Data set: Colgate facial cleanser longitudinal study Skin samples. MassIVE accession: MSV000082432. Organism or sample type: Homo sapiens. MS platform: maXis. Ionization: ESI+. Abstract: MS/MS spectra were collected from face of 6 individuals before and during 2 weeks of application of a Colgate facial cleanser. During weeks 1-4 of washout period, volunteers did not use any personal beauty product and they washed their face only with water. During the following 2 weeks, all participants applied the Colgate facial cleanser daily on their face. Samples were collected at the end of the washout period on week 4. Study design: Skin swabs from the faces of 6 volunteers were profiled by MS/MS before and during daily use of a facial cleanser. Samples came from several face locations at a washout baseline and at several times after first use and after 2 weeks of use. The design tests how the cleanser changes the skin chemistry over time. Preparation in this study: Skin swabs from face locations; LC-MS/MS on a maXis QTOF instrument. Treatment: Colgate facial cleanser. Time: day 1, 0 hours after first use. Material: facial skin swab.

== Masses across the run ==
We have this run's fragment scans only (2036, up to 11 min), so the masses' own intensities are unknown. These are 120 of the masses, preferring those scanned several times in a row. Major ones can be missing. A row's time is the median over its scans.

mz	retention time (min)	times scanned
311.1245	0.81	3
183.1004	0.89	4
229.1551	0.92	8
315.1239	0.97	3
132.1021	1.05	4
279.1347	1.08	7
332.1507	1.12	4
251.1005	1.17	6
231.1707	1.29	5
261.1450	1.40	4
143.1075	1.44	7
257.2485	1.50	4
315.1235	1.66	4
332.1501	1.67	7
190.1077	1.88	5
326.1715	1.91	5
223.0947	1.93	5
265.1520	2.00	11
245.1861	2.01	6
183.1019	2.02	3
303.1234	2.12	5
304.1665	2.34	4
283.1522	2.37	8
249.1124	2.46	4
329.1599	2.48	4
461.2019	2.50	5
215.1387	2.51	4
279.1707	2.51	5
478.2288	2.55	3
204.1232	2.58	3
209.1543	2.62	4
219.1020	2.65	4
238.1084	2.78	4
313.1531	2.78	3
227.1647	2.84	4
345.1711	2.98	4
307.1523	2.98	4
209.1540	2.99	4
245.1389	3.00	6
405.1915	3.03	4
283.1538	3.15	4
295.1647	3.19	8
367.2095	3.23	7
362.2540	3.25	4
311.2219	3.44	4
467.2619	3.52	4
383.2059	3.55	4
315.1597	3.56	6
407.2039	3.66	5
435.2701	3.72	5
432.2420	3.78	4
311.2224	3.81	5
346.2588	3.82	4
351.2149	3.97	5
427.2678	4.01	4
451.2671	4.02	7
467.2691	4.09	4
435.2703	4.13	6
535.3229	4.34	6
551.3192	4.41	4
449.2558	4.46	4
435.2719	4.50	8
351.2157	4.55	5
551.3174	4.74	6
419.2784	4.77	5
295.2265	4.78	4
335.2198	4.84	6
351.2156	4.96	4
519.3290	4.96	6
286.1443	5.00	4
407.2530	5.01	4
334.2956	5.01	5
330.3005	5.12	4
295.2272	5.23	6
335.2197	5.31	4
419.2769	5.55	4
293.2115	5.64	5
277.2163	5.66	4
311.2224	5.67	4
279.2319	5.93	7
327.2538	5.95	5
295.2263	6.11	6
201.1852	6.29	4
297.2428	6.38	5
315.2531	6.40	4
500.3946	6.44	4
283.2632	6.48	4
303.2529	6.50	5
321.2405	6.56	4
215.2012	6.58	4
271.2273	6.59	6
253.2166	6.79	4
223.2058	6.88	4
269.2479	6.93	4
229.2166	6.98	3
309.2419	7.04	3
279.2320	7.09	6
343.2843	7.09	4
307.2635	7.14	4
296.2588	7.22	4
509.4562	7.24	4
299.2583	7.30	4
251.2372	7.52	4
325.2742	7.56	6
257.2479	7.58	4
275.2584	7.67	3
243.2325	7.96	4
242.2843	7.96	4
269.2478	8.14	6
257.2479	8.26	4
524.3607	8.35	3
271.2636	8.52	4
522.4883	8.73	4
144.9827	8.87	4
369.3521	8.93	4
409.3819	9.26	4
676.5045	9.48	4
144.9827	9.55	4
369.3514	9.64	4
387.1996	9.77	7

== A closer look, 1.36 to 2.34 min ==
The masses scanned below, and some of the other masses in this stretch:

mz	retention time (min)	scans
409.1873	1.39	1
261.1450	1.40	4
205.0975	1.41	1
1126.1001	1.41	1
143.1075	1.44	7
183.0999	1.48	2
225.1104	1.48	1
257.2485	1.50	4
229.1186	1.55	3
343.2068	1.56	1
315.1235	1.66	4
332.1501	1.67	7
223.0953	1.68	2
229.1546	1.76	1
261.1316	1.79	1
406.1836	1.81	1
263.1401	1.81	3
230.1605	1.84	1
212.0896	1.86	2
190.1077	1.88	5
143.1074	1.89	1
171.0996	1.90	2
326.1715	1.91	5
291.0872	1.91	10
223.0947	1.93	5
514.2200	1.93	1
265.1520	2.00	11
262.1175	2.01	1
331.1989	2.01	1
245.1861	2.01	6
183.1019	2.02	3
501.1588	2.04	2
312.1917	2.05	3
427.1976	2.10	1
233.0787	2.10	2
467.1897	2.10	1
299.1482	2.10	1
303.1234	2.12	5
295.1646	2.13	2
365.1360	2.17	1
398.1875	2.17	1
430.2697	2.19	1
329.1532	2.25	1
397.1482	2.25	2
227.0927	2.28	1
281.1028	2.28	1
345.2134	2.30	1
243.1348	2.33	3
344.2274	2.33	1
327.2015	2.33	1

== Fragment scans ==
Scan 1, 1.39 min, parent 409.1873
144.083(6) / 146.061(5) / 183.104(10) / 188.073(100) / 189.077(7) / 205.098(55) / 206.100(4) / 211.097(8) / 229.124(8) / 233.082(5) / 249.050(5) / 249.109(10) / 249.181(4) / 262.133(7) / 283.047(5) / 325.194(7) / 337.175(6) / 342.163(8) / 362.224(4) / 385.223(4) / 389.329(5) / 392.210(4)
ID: The ion is C22H25N4O4+. (p = 0.98). Class: Indoles and derivatives.
Assigned peaks:
m/z 146.061 C9H8NO+
m/z 188.073 C11H10NO2+
m/z 205.098 C11H13N2O2+
m/z 211.097 C11H15O4+
m/z 229.124 C15H17O2+
m/z 262.133 C17H16N3+
m/z 283.047 C13H7N4O4+
m/z 325.194 C20H25N2O2+ (C2N2O2 lost)

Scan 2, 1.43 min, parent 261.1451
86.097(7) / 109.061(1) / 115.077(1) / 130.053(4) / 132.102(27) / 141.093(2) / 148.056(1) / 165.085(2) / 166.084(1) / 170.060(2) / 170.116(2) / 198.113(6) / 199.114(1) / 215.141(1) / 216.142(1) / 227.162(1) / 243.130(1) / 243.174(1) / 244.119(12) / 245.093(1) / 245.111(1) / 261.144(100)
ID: [M+H]+ of C11H20N2O5. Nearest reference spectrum gamma-Glutamylleucine, CC(C)CC(N=C(O)CCC(N)C(=O)O)C(=O)O; the fit is partial, so an isomer is as likely. (Organic acids and derivatives > Carboxylic acids and derivatives).
Assigned peaks:
m/z 86.097 C5H12N+
m/z 132.102 C6H14NO2+
m/z 198.113 C10H16NO3+ (CH5NO2 lost)
m/z 244.119 C11H18NO5+ (NH3 lost)
m/z 261.144 precursor

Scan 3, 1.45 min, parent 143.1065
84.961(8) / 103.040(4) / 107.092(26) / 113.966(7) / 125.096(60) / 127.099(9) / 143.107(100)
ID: Ion C8H15O2+, likely [M+H]+ of C8H14O2; structure open. (p = 0.94).
Ranked candidates for C8H14O2 [M+H]+:
14% CCCC1CCCC(=O)O1
10% gamma-Octanolactone, CCCCC1CCC(=O)O1
76% something else
Assigned peaks:
m/z 125.096 C8H13O+ (H2O lost)
m/z 143.107 precursor

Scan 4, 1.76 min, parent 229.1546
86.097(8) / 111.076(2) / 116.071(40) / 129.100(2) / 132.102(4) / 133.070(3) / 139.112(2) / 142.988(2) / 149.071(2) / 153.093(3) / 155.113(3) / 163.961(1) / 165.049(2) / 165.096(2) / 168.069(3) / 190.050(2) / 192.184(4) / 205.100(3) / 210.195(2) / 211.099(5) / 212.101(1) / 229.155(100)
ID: Ion C11H21N2O3+, likely [M+H]+ of C11H20N2O3; structure open. (p = 0.92). Class: Carboxylic acids and derivatives.
Ranked candidates for C11H20N2O3 [M+H]+:
9% H-Ile-Pro-OH, CCC(C)C(N)C(=O)N1CCCC1C(=O)O
4% Leucylproline, CC(C)CC(N)C(=O)N1CCCC1C(=O)O
87% something else
Assigned peaks:
m/z 86.097 C5H12N+
m/z 116.071 C5H10NO2+
m/z 132.102 C6H14NO2+ (C5H7NO lost)
m/z 139.112 C9H15O+ (C2H6N2O2 lost)
m/z 149.071 C8H9N2O+
m/z 153.093 C9H13O2+ (C2H8N2O lost)
m/z 229.155 precursor

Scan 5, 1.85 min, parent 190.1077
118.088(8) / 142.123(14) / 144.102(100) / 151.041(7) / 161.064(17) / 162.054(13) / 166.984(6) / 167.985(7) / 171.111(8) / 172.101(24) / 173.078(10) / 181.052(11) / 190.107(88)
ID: The ion is C8H16NO4+. (p = 0.98).
Assigned peaks:
m/z 144.102 C7H14NO2+ (CH2O2 lost)
m/z 190.107 precursor

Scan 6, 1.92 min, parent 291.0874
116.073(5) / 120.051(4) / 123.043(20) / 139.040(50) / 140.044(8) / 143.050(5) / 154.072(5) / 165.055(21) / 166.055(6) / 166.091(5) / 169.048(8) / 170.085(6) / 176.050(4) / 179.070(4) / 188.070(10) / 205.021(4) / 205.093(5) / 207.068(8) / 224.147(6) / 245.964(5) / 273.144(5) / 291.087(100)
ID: The ion is C15H15O6+. (p = 0.98).
Ranked candidates for C15H14O6 [M+H]+:
25% epicatechin, Oc1cc(O)c2c(c1)OC(c1ccc(O)c(O)c1)C(O)C2
3% 3`,4,4`,5,7-Pentahydroxyflavan, Oc1cc(O)c2c(c1)OC(c1ccc(O)c(O)c1)CC2O
72% something else
Assigned peaks:
m/z 123.043 C7H7O2+
m/z 139.040 C7H7O3+
m/z 143.050 C10H7O+
m/z 165.055 C9H9O3+
m/z 179.070 C10H11O3+
m/z 291.087 precursor

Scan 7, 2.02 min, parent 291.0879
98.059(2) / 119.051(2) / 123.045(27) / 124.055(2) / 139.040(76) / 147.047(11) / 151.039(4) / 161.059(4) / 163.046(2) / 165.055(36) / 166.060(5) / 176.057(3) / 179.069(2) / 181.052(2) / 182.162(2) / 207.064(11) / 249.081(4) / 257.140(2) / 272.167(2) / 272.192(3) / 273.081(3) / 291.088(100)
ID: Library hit: epicatechin; C15H14O6; [M+H]+; Oc1cc(O)c2c(c1)OC(c1ccc(O)c(O)c1)C(O)C2. The isomer 3`,4,4`,5,7-Pentahydroxyflavan (Oc1cc(O)c2c(c1)OC(c1ccc(O)c(O)c1)CC2O) fits about as well. (Phenylpropanoids and polyketides > Flavonoids).
Assigned peaks:
m/z 119.051 C8H7O+
m/z 123.045 C7H7O2+
m/z 139.040 C7H7O3+
m/z 151.039 C8H7O3+
m/z 165.055 C9H9O3+

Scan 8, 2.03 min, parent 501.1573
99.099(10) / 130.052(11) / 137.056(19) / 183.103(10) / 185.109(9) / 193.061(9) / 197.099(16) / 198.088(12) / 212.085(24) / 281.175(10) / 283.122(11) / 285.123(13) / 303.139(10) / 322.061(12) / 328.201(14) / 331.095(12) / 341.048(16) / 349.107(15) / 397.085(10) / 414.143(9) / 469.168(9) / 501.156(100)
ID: Ion formula probably C20H30NaO13+. This scan alone may not settle the call.

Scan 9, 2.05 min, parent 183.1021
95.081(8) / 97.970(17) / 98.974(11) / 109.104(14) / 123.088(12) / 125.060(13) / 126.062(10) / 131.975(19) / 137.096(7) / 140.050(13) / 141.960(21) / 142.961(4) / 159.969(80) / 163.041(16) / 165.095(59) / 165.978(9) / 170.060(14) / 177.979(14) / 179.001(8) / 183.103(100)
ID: The ion is C10H15O3+. This scan alone may not settle the call. Some main peaks are unassigned, so the spectrum may be mixed.

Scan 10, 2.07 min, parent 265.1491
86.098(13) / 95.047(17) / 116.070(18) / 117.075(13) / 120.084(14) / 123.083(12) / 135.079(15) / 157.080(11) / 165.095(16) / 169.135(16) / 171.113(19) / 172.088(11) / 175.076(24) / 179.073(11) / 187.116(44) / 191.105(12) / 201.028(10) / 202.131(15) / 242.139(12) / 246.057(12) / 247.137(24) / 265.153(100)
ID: Low-mass fragments fit 86.098 C5H12N+. No confident formula. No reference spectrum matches.

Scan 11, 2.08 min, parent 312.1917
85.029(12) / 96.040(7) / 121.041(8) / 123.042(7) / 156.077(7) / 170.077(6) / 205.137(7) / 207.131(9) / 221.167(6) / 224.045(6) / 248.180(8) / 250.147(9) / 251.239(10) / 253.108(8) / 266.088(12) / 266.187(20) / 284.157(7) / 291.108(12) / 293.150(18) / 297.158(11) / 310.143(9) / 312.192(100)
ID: Ion formula probably C15H26N3O4+. Another ion of the same compound would help confirm this.

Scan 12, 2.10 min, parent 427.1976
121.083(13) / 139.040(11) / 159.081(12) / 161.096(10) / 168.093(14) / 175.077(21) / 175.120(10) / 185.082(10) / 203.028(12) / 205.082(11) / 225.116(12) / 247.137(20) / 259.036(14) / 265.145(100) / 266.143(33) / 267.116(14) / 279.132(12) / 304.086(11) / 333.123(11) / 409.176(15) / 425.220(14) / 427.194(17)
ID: Losses from the precursor: C6H10O5 to 265.145, C6H12O6 to 247.137. No confident formula. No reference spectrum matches.

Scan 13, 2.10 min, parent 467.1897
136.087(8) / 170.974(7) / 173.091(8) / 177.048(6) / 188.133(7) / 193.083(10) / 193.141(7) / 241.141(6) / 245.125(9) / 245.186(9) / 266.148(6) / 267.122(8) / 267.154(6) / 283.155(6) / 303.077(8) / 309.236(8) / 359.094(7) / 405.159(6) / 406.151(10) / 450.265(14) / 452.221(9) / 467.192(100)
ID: Ion formula probably C21H32NaO10+. Another ion of the same compound would help confirm this.

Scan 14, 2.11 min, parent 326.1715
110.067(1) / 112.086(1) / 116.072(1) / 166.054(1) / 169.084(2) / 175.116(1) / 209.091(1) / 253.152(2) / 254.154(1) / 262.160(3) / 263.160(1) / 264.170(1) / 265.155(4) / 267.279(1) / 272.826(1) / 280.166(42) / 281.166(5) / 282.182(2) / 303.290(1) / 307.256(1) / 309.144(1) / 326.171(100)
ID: Ion C15H24N3O5+, likely [M+H]+ of C15H23N3O5; structure open. (p = 0.77). Class: Carboxylic acids and derivatives.
Ranked candidates for C15H23N3O5 [M+H]+:
20% O=C(O)CCCCCCCC(=O)NC(Cc1cnc[nH]1)C(=O)O (in silico)
80% something else
Assigned peaks:
m/z 265.155 C14H21N2O3+ (CH3NO2 lost)
m/z 280.166 C14H22N3O3+ (CH2O2 lost)
m/z 282.182 C14H24N3O3+ (CO2 lost)
m/z 326.171 precursor

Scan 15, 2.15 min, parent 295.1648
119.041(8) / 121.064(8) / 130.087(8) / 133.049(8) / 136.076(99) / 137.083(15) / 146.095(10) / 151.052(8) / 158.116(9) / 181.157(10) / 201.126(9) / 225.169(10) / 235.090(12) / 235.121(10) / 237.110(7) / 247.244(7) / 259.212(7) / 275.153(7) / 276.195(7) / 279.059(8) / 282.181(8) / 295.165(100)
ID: Ion C15H23N2O4+, likely [M+H]+ of C15H22N2O4; structure open. (p = 0.92). Class: Carboxylic acids and derivatives.
Assigned peaks:
m/z 130.087 C6H12NO2+
m/z 133.049 C5H9O4+
m/z 136.076 C8H10NO+
m/z 137.083 C5H13O4+
m/z 151.052 C7H7N2O2+
m/z 295.165 precursor

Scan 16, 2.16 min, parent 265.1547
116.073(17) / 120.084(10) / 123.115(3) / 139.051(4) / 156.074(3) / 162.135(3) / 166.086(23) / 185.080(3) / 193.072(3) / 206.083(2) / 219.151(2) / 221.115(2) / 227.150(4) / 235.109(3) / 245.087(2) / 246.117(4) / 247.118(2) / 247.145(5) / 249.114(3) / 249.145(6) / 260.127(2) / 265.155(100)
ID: Ion C14H21N2O3+, likely [M+H]+ of C14H20N2O3; structure open.

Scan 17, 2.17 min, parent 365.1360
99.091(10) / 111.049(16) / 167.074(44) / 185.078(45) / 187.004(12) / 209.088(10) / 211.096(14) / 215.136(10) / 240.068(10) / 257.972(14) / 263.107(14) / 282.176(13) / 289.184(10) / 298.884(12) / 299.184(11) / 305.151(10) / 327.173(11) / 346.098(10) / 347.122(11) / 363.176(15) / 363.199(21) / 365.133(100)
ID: Low-mass fragments fit 99.091 C5H11N2+. No confident formula. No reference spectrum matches.

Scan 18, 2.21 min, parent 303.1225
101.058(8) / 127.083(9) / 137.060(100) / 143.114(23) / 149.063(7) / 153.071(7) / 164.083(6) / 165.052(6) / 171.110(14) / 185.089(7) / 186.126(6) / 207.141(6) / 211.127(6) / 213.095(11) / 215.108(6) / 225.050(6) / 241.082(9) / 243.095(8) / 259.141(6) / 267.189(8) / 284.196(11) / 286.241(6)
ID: Ion C17H19O5+, likely [M+H]+ of C17H18O5; structure open. (p = 0.75).
Assigned peaks:
m/z 137.060 C8H9O2+
m/z 153.071 C12H9+
m/z 215.108 C14H15O2+ (C3H4O3 lost)

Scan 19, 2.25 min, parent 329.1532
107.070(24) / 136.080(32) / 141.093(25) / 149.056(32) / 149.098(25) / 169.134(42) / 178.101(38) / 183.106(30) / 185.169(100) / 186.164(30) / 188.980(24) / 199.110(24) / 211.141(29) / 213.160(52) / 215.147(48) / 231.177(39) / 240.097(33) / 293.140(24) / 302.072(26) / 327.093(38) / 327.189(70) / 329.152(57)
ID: Losses from the precursor: H3PO4 to 231.177. Low-mass fragments fit 149.098 C10H13O+, 141.093 C8H13O2+, 107.070 C4H11O3+. No confident formula. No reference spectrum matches.

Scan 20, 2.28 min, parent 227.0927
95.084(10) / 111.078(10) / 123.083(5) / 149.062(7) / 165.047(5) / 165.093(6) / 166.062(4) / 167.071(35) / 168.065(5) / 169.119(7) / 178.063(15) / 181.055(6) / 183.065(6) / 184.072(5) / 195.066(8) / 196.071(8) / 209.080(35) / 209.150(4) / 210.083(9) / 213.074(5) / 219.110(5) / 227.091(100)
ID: Ion C11H15O5+, likely [M+H]+ of C11H14O5; structure open. This scan alone may not settle the call. (p = 0.75).
Assigned peaks:
m/z 167.071 C9H11O3+ (C2H4O2 lost)
m/z 183.065 C9H11O4+ (C2H4O lost)
m/z 195.066 C10H11O4+ (CH4O lost)
m/z 209.080 C11H13O4+ (H2O lost)
m/z 227.091 precursor

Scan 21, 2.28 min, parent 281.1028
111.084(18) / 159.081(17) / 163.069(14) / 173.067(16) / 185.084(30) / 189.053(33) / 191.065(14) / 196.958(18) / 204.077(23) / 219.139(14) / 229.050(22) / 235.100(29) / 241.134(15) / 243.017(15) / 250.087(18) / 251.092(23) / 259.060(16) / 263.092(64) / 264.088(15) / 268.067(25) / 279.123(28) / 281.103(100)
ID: Ion formula probably C14H17O6+. This scan alone may not settle the call.

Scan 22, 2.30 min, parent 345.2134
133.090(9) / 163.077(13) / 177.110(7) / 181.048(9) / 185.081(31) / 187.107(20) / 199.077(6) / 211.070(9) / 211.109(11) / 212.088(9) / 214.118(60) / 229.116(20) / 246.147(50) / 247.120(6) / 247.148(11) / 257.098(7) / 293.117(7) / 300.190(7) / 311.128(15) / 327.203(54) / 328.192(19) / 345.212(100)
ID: Ion C15H29N4O5+, likely [M+H]+ of C15H28N4O5; structure open. (p = 0.93).
Assigned peaks:
m/z 163.077 C10H11O2+
m/z 185.081 C9H13O4+
m/z 187.107 C8H15N2O3+
m/z 211.109 C10H15N2O3+
m/z 214.118 C9H16N3O3+
m/z 246.147 C10H20N3O4+ (C5H9NO lost)
m/z 247.120 C12H15N4O2+
m/z 327.203 C15H27N4O4+ (H2O lost)
m/z 345.212 precursor

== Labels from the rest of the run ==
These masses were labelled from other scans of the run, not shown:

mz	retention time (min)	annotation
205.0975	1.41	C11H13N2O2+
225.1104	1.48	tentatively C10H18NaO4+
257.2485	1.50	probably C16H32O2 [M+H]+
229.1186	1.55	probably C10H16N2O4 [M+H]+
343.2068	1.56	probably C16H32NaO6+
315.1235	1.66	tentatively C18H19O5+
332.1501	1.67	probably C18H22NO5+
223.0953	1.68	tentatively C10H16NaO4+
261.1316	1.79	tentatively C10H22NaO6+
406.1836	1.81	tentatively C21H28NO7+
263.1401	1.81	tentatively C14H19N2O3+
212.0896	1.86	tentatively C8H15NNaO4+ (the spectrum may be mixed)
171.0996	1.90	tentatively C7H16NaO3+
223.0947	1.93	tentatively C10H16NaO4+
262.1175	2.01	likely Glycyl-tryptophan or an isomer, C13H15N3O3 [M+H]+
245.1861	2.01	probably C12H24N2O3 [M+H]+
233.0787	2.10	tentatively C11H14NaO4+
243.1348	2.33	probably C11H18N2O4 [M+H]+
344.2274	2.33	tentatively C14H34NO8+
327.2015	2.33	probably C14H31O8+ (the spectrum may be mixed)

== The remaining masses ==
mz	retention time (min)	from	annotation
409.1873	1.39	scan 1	C22H25N4O4+
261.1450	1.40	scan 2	tentatively gamma-Glutamylleucine or an isomer, C11H20N2O5 [M+H]+
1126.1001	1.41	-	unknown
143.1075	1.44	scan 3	probably C8H14O2 [M+H]+
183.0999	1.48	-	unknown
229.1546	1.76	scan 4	probably C11H20N2O3 [M+H]+
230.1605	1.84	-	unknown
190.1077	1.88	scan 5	C8H16NO4+
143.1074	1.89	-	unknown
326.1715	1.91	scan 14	probably C15H23N3O5 [M+H]+
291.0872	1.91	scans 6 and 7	putatively epicatechin or an isomer, C15H14O6 [M+H]+
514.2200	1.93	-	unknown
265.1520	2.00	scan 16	probably C14H20N2O3 [M+H]+
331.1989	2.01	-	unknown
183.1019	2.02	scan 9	probably C10H15O3+ (the spectrum may be mixed)
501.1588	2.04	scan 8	tentatively C20H30NaO13+
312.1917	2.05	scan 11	tentatively C15H26N3O4+
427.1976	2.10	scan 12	unknown
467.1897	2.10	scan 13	tentatively C21H32NaO10+
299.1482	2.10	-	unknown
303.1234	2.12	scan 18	probably C17H18O5 [M+H]+
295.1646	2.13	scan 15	probably C15H22N2O4 [M+H]+
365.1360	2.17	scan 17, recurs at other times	unknown (perhaps background, or a peak's tail)
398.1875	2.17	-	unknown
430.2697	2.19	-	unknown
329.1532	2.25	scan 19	unknown
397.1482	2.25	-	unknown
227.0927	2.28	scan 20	probably C11H14O5 [M+H]+
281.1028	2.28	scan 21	tentatively C14H17O6+
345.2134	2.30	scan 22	probably C15H28N4O5 [M+H]+